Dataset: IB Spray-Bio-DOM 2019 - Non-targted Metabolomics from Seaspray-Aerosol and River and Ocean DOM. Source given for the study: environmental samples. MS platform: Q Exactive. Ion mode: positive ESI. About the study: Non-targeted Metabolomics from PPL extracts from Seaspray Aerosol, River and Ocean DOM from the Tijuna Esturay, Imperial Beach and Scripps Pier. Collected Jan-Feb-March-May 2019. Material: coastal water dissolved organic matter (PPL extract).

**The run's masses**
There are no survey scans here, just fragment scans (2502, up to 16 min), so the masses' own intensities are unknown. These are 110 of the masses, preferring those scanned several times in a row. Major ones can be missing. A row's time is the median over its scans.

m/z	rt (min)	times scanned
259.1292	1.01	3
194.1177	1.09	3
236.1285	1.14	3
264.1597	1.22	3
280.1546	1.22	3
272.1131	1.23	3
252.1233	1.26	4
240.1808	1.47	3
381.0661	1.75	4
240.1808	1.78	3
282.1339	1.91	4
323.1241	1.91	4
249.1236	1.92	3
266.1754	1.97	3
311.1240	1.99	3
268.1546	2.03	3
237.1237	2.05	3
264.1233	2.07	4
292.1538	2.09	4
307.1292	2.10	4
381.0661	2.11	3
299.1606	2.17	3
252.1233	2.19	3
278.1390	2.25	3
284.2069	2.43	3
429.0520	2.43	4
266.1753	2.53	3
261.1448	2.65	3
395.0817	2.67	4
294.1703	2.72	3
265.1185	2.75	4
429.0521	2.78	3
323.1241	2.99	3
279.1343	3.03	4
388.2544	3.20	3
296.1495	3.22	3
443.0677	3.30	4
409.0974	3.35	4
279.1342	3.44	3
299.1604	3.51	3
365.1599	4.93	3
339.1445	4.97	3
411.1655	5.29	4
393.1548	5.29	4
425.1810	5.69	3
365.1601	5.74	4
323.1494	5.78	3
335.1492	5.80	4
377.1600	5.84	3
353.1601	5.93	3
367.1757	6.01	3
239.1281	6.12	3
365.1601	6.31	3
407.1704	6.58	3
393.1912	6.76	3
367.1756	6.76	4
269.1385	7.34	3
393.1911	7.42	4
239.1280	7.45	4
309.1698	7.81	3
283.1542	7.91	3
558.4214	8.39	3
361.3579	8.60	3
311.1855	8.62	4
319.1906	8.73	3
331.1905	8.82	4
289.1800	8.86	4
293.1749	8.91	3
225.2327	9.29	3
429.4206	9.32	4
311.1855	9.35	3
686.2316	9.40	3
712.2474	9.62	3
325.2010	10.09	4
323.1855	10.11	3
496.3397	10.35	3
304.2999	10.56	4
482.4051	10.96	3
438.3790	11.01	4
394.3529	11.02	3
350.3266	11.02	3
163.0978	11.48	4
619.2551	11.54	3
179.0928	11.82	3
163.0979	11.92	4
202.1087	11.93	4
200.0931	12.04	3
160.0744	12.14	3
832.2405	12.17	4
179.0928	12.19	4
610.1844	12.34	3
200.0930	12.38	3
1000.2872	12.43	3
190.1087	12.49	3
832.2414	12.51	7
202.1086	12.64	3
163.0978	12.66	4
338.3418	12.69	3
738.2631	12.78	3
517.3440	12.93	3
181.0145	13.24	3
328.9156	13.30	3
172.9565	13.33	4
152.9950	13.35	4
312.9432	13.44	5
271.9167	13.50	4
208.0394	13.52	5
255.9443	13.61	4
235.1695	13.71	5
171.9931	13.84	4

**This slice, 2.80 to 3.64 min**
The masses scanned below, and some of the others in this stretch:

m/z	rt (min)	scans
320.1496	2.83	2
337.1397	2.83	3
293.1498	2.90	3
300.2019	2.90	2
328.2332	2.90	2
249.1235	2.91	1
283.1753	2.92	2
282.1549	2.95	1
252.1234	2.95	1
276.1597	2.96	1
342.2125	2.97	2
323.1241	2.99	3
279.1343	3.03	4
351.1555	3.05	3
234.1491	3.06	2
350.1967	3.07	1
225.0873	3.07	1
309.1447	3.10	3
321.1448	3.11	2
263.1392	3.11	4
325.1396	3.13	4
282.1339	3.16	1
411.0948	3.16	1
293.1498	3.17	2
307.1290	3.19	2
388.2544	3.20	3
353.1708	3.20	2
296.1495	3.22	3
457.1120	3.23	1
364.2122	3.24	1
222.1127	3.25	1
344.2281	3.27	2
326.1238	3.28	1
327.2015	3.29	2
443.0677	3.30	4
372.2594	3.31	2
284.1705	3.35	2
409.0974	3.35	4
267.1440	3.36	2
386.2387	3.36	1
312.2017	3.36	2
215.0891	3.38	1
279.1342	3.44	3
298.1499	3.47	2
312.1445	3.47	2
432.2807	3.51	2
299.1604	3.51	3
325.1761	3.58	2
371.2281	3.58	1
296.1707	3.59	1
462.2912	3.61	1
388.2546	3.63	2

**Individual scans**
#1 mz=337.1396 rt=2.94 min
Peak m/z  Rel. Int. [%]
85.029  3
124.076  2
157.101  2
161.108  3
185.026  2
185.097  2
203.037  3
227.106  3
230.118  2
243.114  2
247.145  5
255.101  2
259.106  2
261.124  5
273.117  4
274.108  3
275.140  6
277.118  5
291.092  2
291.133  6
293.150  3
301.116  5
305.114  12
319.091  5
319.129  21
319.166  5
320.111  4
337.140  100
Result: Ion formula C16H21N2O6+; adduct and structure open.
Annotated peaks:
85.029 C4H5O2+
124.076 C7H10NO+
157.101 C12H13+
161.108 C10H13N2+
185.097 C13H13O+
227.106 C15H15O2+
230.118 C14H16NO2+
243.114 C14H15N2O2+ (C2H6O4 lost)
247.145 C14H19N2O2+ (C2H2O4 lost)
261.124 C14H17N2O3+ (C2H4O3 lost)
274.108 C15H16NO4+ (CH5NO2 lost)
275.140 C15H19N2O3+ (CH2O3 lost)
277.118 C14H17N2O4+ (C2H4O2 lost)
293.150 C15H21N2O4+ (CO2 lost)
305.114 C15H17N2O5+ (CH4O lost)
319.129 C16H19N2O5+ (H2O lost)
337.140 C16H21N2O6+ precursor

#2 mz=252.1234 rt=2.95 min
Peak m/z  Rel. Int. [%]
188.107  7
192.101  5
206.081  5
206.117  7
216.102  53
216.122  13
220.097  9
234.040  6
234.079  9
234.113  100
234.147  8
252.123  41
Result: Ion C13H18NO4+, likely [M+H]+ of C13H17NO4; structure open.
Annotated peaks:
188.107 C12H14NO+ (CH2O2 + H2O lost)
192.101 C11H14NO2+ (C2H4O2 lost)
206.081 C11H12NO3+ (C2H6O lost)
206.117 C12H16NO2+ (CH2O2 lost)
216.102 C13H14NO2+ (2 H2O lost)
220.097 C12H14NO3+ (CH4O lost)
234.113 C13H16NO3+ (H2O lost)
252.123 C13H18NO4+ precursor

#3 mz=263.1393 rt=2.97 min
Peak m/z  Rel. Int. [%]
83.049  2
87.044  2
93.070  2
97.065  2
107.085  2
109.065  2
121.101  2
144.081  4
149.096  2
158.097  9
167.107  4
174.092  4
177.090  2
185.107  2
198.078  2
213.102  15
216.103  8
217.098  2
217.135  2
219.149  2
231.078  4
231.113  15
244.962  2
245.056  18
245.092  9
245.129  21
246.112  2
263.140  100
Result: Ion formula C14H19N2O3+; adduct and structure open.
Annotated peaks:
83.049 C5H7O+
87.044 C4H7O2+
93.070 C7H9+
97.065 C6H9O+
107.085 C8H11+
109.065 C7H9O+
121.101 C9H13+
144.081 C10H10N+
149.096 C10H13O+
158.097 C11H12N+
167.107 C10H15O2+ (C4H4N2O lost)
174.092 C11H12NO+ (C3H7NO2 lost)
185.107 C12H13N2+ (C2H6O3 lost)
213.102 C13H13N2O+
216.103 C13H14NO2+ (CH5NO lost)
217.098 C12H13N2O2+ (C2H6O lost)
217.135 C13H17N2O+ (CH2O2 lost)
219.149 C13H19N2O+ (CO2 lost)
231.113 C13H15N2O2+ (CH4O lost)
245.129 C14H17N2O2+ (H2O lost)
246.112 C14H16NO3+ (NH3 lost)
263.140 C14H19N2O3+ precursor

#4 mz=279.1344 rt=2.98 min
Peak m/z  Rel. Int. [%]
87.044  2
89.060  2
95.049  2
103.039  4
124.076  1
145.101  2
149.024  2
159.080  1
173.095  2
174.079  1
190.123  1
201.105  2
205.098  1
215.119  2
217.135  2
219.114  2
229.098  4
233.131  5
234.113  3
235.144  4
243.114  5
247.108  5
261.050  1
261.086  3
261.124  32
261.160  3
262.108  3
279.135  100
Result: Ion formula C14H19N2O4+; adduct and structure open.
Annotated peaks:
87.044 C4H7O2+
95.049 C6H7O+
103.039 C4H7O3+
124.076 C7H10NO+
145.101 C11H13+
149.024 C8H5O3+
159.080 C11H11O+
190.123 C12H16NO+ (C2H3NO3 lost)
205.098 C11H13N2O2+ (C3H6O2 lost)
215.119 C13H15N2O+ (CH2O2 + H2O lost)
219.114 C12H15N2O2+ (C2H4O2 lost)
229.098 C13H13N2O2+
234.113 C13H16NO3+ (CH3NO lost)
235.144 C13H19N2O2+ (CO2 lost)
247.108 C13H15N2O3+ (CH4O lost)
261.124 C14H17N2O3+ (H2O lost)
262.108 C14H16NO4+ (NH3 lost)
279.135 C14H19N2O4+ precursor

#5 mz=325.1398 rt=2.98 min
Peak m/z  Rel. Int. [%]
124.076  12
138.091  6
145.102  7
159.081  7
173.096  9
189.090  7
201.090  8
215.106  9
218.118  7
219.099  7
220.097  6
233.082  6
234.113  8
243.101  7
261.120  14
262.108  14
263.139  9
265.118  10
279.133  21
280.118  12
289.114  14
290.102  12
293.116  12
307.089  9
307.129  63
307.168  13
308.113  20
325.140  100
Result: Ion formula C15H21N2O6+; adduct and structure open.
Annotated peaks:
124.076 C7H10NO+
138.091 C8H12NO+
145.102 C11H13+
159.081 C11H11O+
173.096 C12H13O+
201.090 C13H13O2+
215.106 C14H15O2+
218.118 C13H16NO2+
220.097 C12H14NO3+
233.082 C13H13O4+ (C2H8N2O2 lost)
234.113 C13H16NO3+ (C2H5NO3 lost)
262.108 C14H16NO4+ (CH5NO2 lost)
263.139 C14H19N2O3+ (CH2O3 lost)
265.118 C13H17N2O4+ (C2H4O2 lost)
279.133 C14H19N2O4+ (CH2O2 lost)
280.118 C14H18NO5+ (CH3NO lost)
290.102 C15H16NO5+ (H2O + NH3 lost)
307.129 C15H19N2O5+ (H2O lost)
308.113 C15H18NO6+ (NH3 lost)
325.140 C15H21N2O6+ precursor

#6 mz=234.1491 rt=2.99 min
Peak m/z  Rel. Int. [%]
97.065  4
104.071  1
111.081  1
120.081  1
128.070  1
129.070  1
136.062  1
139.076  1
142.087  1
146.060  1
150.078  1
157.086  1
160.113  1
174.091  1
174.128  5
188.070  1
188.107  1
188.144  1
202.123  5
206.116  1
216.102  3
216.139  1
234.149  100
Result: Ion formula C14H20NO2+; adduct and structure open.
Annotated peaks:
97.065 C6H9O+
104.071 C4H10NO2+
111.081 C7H11O+
120.081 C8H10N+
128.070 C6H10NO2+
129.070 C10H9+
139.076 C8H11O2+ (C6H9N lost)
142.087 C7H12NO2+ (C7H8 lost)
146.060 C9H8NO+ (C5H12O lost)
160.113 C11H14N+ (C3H6O2 lost)
174.091 C11H12NO+ (C3H8O lost)
174.128 C12H16N+ (C2H4O2 lost)
188.107 C12H14NO+ (C2H6O lost)
188.144 C13H18N+ (CH2O2 lost)
202.123 C13H16NO+ (CH4O lost)
216.139 C14H18NO+ (H2O lost)
234.149 C14H20NO2+ precursor

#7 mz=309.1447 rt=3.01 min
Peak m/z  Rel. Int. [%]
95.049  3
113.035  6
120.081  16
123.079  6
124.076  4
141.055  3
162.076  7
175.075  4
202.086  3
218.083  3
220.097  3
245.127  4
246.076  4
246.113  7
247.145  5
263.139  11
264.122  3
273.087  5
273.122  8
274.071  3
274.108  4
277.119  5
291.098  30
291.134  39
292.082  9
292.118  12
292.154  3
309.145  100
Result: Ion formula C15H21N2O5+; adduct and structure open.
Annotated peaks:
95.049 C6H7O+
113.035 C4H5N2O2+
120.081 C8H10N+
124.076 C7H10NO+
141.055 C7H9O3+
162.076 C6H12NO4+
175.075 C11H11O2+
202.086 C12H12NO2+
220.097 C12H14NO3+ (C3H7NO2 lost)
246.076 C13H12NO4+
246.113 C14H16NO3+ (CH5NO2 lost)
247.145 C14H19N2O2+ (CH2O3 lost)
263.139 C14H19N2O3+ (CH2O2 lost)
274.108 C15H16NO4+ (H2O + NH3 lost)
277.119 C14H17N2O4+ (CH4O lost)
291.134 C15H19N2O4+ (H2O lost)
292.118 C15H18NO5+ (NH3 lost)
309.145 C15H21N2O5+ precursor

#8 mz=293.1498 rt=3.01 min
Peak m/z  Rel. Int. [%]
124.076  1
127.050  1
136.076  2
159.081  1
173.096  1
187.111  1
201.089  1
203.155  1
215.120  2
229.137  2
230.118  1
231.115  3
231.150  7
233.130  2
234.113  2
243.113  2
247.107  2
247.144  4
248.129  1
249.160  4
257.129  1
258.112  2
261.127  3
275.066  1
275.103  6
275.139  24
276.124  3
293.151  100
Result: Ion formula C15H21N2O4+; adduct and structure open.
Annotated peaks:
124.076 C7H10NO+
127.050 C5H7N2O2+
136.076 C8H10NO+
159.081 C11H11O+
173.096 C12H13O+
203.155 C13H19N2+ (C2H2O4 lost)
230.118 C14H16NO2+ (CH5NO2 lost)
231.150 C14H19N2O+ (CH2O3 lost)
234.113 C13H16NO3+ (C2H5NO lost)
243.113 C14H15N2O2+
247.144 C14H19N2O2+ (CH2O2 lost)
248.129 C14H18NO3+ (CH3NO lost)
249.160 C14H21N2O2+ (CO2 lost)
257.129 C15H17N2O2+ (2 H2O lost)
258.112 C15H16NO3+ (H2O + NH3 lost)
275.139 C15H19N2O3+ (H2O lost)
276.124 C15H18NO4+ (NH3 lost)
293.151 C15H21N2O4+ precursor

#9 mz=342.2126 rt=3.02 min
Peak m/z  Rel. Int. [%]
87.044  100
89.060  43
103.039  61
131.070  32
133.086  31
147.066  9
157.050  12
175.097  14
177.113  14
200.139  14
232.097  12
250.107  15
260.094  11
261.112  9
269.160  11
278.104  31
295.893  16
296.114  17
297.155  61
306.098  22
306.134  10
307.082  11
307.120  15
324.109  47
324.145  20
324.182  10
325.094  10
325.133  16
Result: Ion C14H32NO8+, likely [M+NH4]+ of C14H28O8; structure open.
Annotated peaks:
87.044 C4H7O2+
89.060 C4H9O2+
103.039 C4H7O3+
131.070 C6H11O3+
133.086 C6H13O3+
147.066 C6H11O4+
157.050 C7H9O4+
175.097 C8H15O4+
177.113 C8H17O4+
269.160 C11H25O7+ (C3H7NO lost)
297.155 C12H25O8+ (C2H7N lost)

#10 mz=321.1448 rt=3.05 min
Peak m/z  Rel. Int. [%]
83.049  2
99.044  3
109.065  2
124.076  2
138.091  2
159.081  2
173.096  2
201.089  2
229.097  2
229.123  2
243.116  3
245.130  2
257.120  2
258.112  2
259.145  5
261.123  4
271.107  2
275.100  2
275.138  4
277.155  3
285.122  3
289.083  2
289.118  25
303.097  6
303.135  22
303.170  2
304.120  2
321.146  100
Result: Ion formula C16H21N2O5+; adduct and structure open.
Annotated peaks:
83.049 C5H7O+
99.044 C5H7O2+
109.065 C7H9O+
124.076 C7H10NO+
138.091 C8H12NO+
159.081 C11H11O+
173.096 C12H13O+
229.097 C13H13N2O2+ (C3H8O3 lost)
229.123 C15H17O2+ (CH4N2O3 lost)
258.112 C15H16NO3+ (CH5NO2 lost)
259.145 C15H19N2O2+ (CH2O3 lost)
261.123 C14H17N2O3+ (C2H4O2 lost)
271.107 C15H15N2O3+
277.155 C15H21N2O3+ (CO2 lost)
289.118 C15H17N2O4+ (CH4O lost)
303.135 C16H19N2O4+ (H2O lost)
321.146 C16H21N2O5+ precursor

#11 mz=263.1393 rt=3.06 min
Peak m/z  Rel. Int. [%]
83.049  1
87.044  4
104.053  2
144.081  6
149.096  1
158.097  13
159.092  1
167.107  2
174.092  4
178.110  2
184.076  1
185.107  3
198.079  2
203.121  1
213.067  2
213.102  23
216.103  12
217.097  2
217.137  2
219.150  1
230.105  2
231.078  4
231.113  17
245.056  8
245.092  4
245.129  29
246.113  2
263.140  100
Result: Ion formula C14H19N2O3+; adduct and structure open.
Annotated peaks:
83.049 C5H7O+
87.044 C4H7O2+
144.081 C10H10N+
149.096 C10H13O+
158.097 C11H12N+
159.092 C10H11N2+
167.107 C10H15O2+ (C4H4N2O lost)
174.092 C11H12NO+ (C3H7NO2 lost)
184.076 C12H10NO+
185.107 C12H13N2+ (C2H6O3 lost)
213.102 C13H13N2O+
216.103 C13H14NO2+ (CH5NO lost)
217.097 C12H13N2O2+ (C2H6O lost)
219.150 C13H19N2O+ (CO2 lost)
231.113 C13H15N2O2+ (CH4O lost)
245.129 C14H17N2O2+ (H2O lost)
246.113 C14H16NO3+ (NH3 lost)
263.140 C14H19N2O3+ precursor

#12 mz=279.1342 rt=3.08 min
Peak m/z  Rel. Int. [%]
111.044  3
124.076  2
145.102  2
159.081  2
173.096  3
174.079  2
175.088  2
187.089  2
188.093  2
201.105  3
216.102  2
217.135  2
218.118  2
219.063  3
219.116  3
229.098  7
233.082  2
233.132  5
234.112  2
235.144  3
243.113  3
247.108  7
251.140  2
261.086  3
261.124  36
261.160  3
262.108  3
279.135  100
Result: Ion formula C14H19N2O4+; adduct and structure open.
Annotated peaks:
111.044 C6H7O2+
124.076 C7H10NO+
145.102 C11H13+
159.081 C11H11O+
173.096 C12H13O+
188.093 C8H14NO4+ (C6H5N lost)
216.102 C13H14NO2+ (CH5NO2 lost)
218.118 C13H16NO2+ (CH3NO2 lost)
229.098 C13H13N2O2+
234.112 C13H16NO3+ (CH3NO lost)
235.144 C13H19N2O2+ (CO2 lost)
243.113 C14H15N2O2+ (2 H2O lost)
247.108 C13H15N2O3+ (CH4O lost)
261.124 C14H17N2O3+ (H2O lost)
262.108 C14H16NO4+ (NH3 lost)
279.135 C14H19N2O4+ precursor

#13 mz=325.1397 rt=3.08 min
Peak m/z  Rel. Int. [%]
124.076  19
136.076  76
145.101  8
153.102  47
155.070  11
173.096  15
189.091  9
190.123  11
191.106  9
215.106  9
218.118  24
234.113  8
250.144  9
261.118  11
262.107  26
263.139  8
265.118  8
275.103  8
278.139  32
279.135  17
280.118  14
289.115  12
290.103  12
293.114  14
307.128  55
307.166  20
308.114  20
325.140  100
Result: Ion formula C15H21N2O6+; adduct and structure open.
Annotated peaks:
124.076 C7H10NO+
136.076 C8H10NO+
145.101 C11H13+
153.102 C8H13N2O+
155.070 C8H11O3+
173.096 C12H13O+
189.091 C12H13O2+
190.123 C12H16NO+
191.106 C12H15O2+
215.106 C14H15O2+
218.118 C13H16NO2+
234.113 C13H16NO3+ (C2H5NO3 lost)
250.144 C14H20NO3+ (CHNO3 lost)
262.107 C14H16NO4+ (CH5NO2 lost)
263.139 C14H19N2O3+ (CH2O3 lost)
265.118 C13H17N2O4+ (C2H4O2 lost)
275.103 C14H15N2O4+
279.135 C14H19N2O4+ (CH2O2 lost)
280.118 C14H18NO5+ (CH3NO lost)
290.103 C15H16NO5+ (H2O + NH3 lost)
293.114 C14H17N2O5+ (CH4O lost)
307.128 C15H19N2O5+ (H2O lost)
308.114 C15H18NO6+ (NH3 lost)
325.140 C15H21N2O6+ precursor

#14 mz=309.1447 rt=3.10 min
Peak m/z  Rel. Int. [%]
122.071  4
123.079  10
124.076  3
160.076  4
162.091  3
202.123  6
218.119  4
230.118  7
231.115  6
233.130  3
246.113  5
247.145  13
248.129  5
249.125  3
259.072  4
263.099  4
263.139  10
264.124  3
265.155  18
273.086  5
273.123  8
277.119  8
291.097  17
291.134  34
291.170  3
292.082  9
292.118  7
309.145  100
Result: Ion formula C15H21N2O5+; adduct and structure open.
Annotated peaks:
124.076 C7H10NO+
160.076 C10H10NO+
162.091 C10H12NO+
202.123 C13H16NO+
230.118 C14H16NO2+ (CH5NO3 lost)
246.113 C14H16NO3+ (CH5NO2 lost)
247.145 C14H19N2O2+ (CH2O3 lost)
248.129 C14H18NO3+ (CH3NO2 lost)
263.139 C14H19N2O3+ (CH2O2 lost)
264.124 C14H18NO4+ (CH3NO lost)
265.155 C14H21N2O3+ (CO2 lost)
273.123 C15H17N2O3+ (2 H2O lost)
277.119 C14H17N2O4+ (CH4O lost)
291.134 C15H19N2O4+ (H2O lost)
292.118 C15H18NO5+ (NH3 lost)
309.145 C15H21N2O5+ precursor

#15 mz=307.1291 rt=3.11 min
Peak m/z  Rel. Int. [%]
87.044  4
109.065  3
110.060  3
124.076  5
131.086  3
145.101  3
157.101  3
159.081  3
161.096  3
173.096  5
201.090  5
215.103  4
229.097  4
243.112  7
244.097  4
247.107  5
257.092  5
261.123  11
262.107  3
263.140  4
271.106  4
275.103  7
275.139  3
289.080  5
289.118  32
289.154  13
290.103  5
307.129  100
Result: Ion formula C15H19N2O5+; adduct and structure open.
Annotated peaks:
87.044 C4H7O2+
109.065 C7H9O+
110.060 C6H8NO+
124.076 C7H10NO+
131.086 C10H11+
145.101 C11H13+
157.101 C12H13+
159.081 C11H11O+
161.096 C11H13O+
173.096 C12H13O+
215.103 C9H15N2O4+ (C6H4O lost)
229.097 C13H13N2O2+ (C2H6O3 lost)
244.097 C14H14NO3+ (CH5NO2 lost)
247.107 C13H15N2O3+ (C2H4O2 lost)
257.092 C14H13N2O3+
262.107 C14H16NO4+ (CH3NO lost)
263.140 C14H19N2O3+ (CO2 lost)
275.103 C14H15N2O4+ (CH4O lost)
289.118 C15H17N2O4+ (H2O lost)
290.103 C15H16NO5+ (NH3 lost)
307.129 C15H19N2O5+ precursor

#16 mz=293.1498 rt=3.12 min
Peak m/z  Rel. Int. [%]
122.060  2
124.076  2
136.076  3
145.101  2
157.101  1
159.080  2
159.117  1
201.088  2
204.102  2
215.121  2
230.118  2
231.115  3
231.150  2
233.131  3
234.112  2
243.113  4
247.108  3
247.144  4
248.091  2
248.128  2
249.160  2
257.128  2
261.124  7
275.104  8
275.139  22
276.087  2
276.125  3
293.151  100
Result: Ion formula C15H21N2O4+; adduct and structure open.
Annotated peaks:
122.060 C7H8NO+
124.076 C7H10NO+
136.076 C8H10NO+
145.101 C11H13+
157.101 C12H13+
159.080 C11H11O+
159.117 C12H15+
201.088 C8H13N2O4+ (C7H8 lost)
204.102 C12H14NO2+ (C3H7NO2 lost)
230.118 C14H16NO2+ (CH5NO2 lost)
231.150 C14H19N2O+ (CH2O3 lost)
234.112 C13H16NO3+ (C2H5NO lost)
243.113 C14H15N2O2+
247.108 C13H15N2O3+ (C2H6O lost)
247.144 C14H19N2O2+ (CH2O2 lost)
248.091 C13H14NO4+ (C2H7N lost)
248.128 C14H18NO3+ (CH3NO lost)
249.160 C14H21N2O2+ (CO2 lost)
261.124 C14H17N2O3+ (CH4O lost)
275.139 C15H19N2O3+ (H2O lost)
293.151 C15H21N2O4+ precursor

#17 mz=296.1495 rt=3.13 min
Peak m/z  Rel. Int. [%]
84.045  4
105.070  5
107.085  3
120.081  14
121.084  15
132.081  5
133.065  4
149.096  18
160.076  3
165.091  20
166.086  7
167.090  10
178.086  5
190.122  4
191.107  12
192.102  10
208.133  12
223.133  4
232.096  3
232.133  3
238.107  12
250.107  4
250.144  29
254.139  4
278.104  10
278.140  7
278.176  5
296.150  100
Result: Ion C15H22NO5+, likely [M+H]+ of C15H21NO5; structure open.
Annotated peaks:
84.045 C4H6NO+
105.070 C8H9+
107.085 C8H11+
120.081 C8H10N+
132.081 C9H10N+
133.065 C9H9O+
149.096 C10H13O+
160.076 C10H10NO+
165.091 C10H13O2+
166.086 C9H12NO2+
178.086 C10H12NO2+
190.122 C12H16NO+
191.107 C12H15O2+
192.102 C11H14NO2+
208.133 C12H18NO2+ (C3H4O3 lost)
223.133 C13H19O3+ (C2H3NO2 lost)
232.096 C13H14NO3+
232.133 C14H18NO2+ (CH2O2 + H2O lost)
238.107 C12H16NO4+ (C3H6O lost)
250.144 C14H20NO3+ (CH2O2 lost)
254.139 C13H20NO4+ (C2H2O lost)
296.150 C15H22NO5+ precursor

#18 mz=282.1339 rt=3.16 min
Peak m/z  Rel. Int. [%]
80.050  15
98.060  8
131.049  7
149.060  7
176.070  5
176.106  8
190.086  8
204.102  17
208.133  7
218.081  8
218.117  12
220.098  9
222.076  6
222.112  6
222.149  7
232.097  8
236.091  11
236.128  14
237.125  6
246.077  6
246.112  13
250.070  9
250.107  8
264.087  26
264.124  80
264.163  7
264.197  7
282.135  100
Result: Ion C14H20NO5+, likely [M+H]+ of C14H19NO5; structure open.
Annotated peaks:
80.050 C5H6N+
98.060 C5H8NO+
131.049 C9H7O+
149.060 C9H9O2+
176.106 C11H14NO+
190.086 C11H12NO2+ (C3H8O3 lost)
204.102 C12H14NO2+ (C2H6O3 lost)
208.133 C12H18NO2+ (C2H2O3 lost)
218.081 C12H12NO3+
218.117 C13H16NO2+ (CH2O2 + H2O lost)
220.098 C12H14NO3+ (C2H6O2 lost)
222.076 C11H12NO4+ (C3H8O lost)
232.097 C13H14NO3+
236.091 C12H14NO4+ (C2H6O lost)
236.128 C13H18NO3+ (CH2O2 lost)
246.112 C14H16NO3+ (2 H2O lost)
250.107 C13H16NO4+ (CH4O lost)
264.124 C14H18NO4+ (H2O lost)
282.135 C14H20NO5+ precursor

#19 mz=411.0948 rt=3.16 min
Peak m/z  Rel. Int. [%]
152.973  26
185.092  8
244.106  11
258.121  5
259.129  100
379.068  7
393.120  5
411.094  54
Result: Candidate ion formulas, none certain: C17H20N2O8P+, score 0.20.

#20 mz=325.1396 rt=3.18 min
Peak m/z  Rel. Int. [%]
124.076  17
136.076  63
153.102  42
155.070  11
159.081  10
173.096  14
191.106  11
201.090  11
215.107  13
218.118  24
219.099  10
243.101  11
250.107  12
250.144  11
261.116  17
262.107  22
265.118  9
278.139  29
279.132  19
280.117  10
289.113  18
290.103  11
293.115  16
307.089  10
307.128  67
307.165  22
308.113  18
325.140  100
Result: Ion formula C15H21N2O6+; adduct and structure open.
Annotated peaks:
124.076 C7H10NO+
136.076 C8H10NO+
153.102 C8H13N2O+
155.070 C8H11O3+
159.081 C11H11O+
173.096 C12H13O+
191.106 C12H15O2+
201.090 C13H13O2+
215.107 C14H15O2+
218.118 C13H16NO2+
250.107 C13H16NO4+ (C2H5NO2 lost)
250.144 C14H20NO3+ (CHNO3 lost)
262.107 C14H16NO4+ (CH5NO2 lost)
265.118 C13H17N2O4+ (C2H4O2 lost)
290.103 C15H16NO5+ (H2O + NH3 lost)
307.128 C15H19N2O5+ (H2O lost)
308.113 C15H18NO6+ (NH3 lost)
325.140 C15H21N2O6+ precursor

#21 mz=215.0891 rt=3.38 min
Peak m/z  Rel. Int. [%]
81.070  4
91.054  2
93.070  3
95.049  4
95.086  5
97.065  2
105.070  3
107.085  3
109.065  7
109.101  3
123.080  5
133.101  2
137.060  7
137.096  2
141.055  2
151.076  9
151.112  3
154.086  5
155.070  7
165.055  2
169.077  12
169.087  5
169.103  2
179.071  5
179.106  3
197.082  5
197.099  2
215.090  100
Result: Ion C8H16NaO5+, likely [M+Na]+ of C8H16O5; structure open. Another ion of the same compound would help confirm this.
Annotated peaks:
81.070 C6H9+
91.054 C7H7+
93.070 C7H9+
95.049 C6H7O+
95.086 C7H11+
97.065 C6H9O+
105.070 C8H9+
107.085 C8H11+
109.065 C7H9O+
123.080 C8H11O+
137.060 C8H9O2+
141.055 C7H9O3+
155.070 C8H11O3+
215.090 C8H16NaO5+ precursor

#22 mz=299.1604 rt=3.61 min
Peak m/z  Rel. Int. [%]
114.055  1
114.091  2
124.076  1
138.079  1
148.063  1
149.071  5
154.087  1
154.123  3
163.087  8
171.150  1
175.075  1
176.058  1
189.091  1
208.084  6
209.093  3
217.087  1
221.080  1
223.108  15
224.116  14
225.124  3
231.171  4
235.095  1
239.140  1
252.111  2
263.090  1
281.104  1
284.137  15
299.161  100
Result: Candidate ion formulas, none certain: C14H23N2O5+, score 0.65. Top candidate: [M+H]+ of C14H22N2O5. Under C14H23N2O5+: peaks explained: 239.140 C12H19N2O3+, 225.124 C11H17N2O3+, 223.108 C11H15N2O3+, 221.080 C12H13O4+, 217.087 C13H13O3+, 209.093 C10H13N2O3+, 189.091 C12H13O2+, 175.075 C11H11O2+, 171.150 C9H19N2O+, 163.087 C9H11N2O+, 154.123 C9H16NO+, 154.087 C8H12NO2+, 149.071 C8H9N2O+, 124.076 C7H10NO+, 114.091 C6H12NO+, 114.055 C5H8NO2+.

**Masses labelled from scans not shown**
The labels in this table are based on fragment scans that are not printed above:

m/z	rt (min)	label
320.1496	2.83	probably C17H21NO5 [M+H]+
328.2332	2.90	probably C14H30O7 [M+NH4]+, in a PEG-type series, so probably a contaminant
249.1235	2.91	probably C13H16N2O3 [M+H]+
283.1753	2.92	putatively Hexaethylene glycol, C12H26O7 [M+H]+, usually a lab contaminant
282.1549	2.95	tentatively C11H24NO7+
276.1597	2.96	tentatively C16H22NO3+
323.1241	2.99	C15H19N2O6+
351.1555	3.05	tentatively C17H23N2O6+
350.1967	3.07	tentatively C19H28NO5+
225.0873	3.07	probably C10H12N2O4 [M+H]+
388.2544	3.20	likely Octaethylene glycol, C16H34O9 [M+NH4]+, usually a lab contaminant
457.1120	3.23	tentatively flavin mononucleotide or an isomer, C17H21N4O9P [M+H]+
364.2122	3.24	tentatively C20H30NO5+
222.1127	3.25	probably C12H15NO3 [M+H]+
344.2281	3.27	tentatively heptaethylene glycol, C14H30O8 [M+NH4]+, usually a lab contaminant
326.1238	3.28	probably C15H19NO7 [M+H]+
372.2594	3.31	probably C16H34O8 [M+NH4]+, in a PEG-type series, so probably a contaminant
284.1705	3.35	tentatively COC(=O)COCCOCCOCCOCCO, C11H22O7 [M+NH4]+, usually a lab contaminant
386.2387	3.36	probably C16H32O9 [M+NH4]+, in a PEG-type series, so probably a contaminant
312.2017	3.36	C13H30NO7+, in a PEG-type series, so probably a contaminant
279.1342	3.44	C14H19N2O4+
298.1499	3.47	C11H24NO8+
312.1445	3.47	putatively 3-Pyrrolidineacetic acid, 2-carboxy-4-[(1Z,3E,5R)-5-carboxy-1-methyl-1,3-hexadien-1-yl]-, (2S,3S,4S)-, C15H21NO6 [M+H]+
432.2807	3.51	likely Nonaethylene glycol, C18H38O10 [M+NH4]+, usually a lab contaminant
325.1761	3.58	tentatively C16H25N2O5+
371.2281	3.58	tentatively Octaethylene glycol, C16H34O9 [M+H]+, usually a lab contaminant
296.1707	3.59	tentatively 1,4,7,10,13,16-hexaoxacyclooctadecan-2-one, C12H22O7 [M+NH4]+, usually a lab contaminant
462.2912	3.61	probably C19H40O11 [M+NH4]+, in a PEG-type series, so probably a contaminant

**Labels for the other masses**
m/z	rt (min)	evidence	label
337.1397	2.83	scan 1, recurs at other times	C16H21N2O6+ (perhaps background, or a peak's tail)
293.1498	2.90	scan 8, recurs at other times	C15H21N2O4+ (perhaps background, or a peak's tail)
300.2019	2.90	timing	probably [M+NH4]+ of the molecule that gives 283.1753 (putatively Hexaethylene glycol), usually a lab contaminant
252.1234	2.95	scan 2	probably C13H17NO4 [M+H]+
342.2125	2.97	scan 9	probably C14H28O8 [M+NH4]+, in a PEG-type series, so probably a contaminant
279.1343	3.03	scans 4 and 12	C14H19N2O4+
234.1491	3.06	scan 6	C14H20NO2+
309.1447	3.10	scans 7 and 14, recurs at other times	C15H21N2O5+ (perhaps background, or a peak's tail)
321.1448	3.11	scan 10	C16H21N2O5+
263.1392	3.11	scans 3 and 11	C14H19N2O3+
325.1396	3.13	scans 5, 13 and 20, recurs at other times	C15H21N2O6+ (perhaps background, or a peak's tail)
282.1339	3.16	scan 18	probably C14H19NO5 [M+H]+
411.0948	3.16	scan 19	unassigned
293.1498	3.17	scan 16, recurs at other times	C15H21N2O4+ (perhaps background, or a peak's tail)
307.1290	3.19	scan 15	C15H19N2O5+
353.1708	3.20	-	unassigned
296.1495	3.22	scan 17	probably C15H21NO5 [M+H]+
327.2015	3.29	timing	probably [M+H]+ of the molecule that gives 344.2281 (tentatively heptaethylene glycol), usually a lab contaminant
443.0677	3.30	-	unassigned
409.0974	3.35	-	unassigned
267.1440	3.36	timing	probably [M+H]+ of the molecule that gives 284.1705 (tentatively COC(=O)COCCOCCOCCOCCO), usually a lab contaminant
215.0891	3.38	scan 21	probably C8H16O5 [M+Na]+
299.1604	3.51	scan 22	unassigned
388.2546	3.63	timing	probably [M+NH4]+ of the molecule that gives 371.2281 (tentatively Octaethylene glycol), usually a lab contaminant

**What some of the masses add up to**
- At 2.92 min, 2 masses probably come from one molecule, putatively Hexaethylene glycol (C12H26O7), usually a lab contaminant: 283.1753 [M+H]+ and 300.2019 [M+NH4]+.
- At 3.27 min, 2 masses probably come from one molecule, tentatively heptaethylene glycol (C14H30O8), usually a lab contaminant: 344.2281 [M+NH4]+ and 327.2015 [M+H]+.
- At 3.35 min, 2 masses probably come from one molecule, tentatively COC(=O)COCCOCCOCCOCCO (C11H22O7), usually a lab contaminant: 284.1705 [M+NH4]+ and 267.1440 [M+H]+.
- At 3.58 min, 2 masses probably come from one molecule, tentatively Octaethylene glycol (C16H34O9), usually a lab contaminant: 371.2281 [M+H]+ and 388.2546 [M+NH4]+.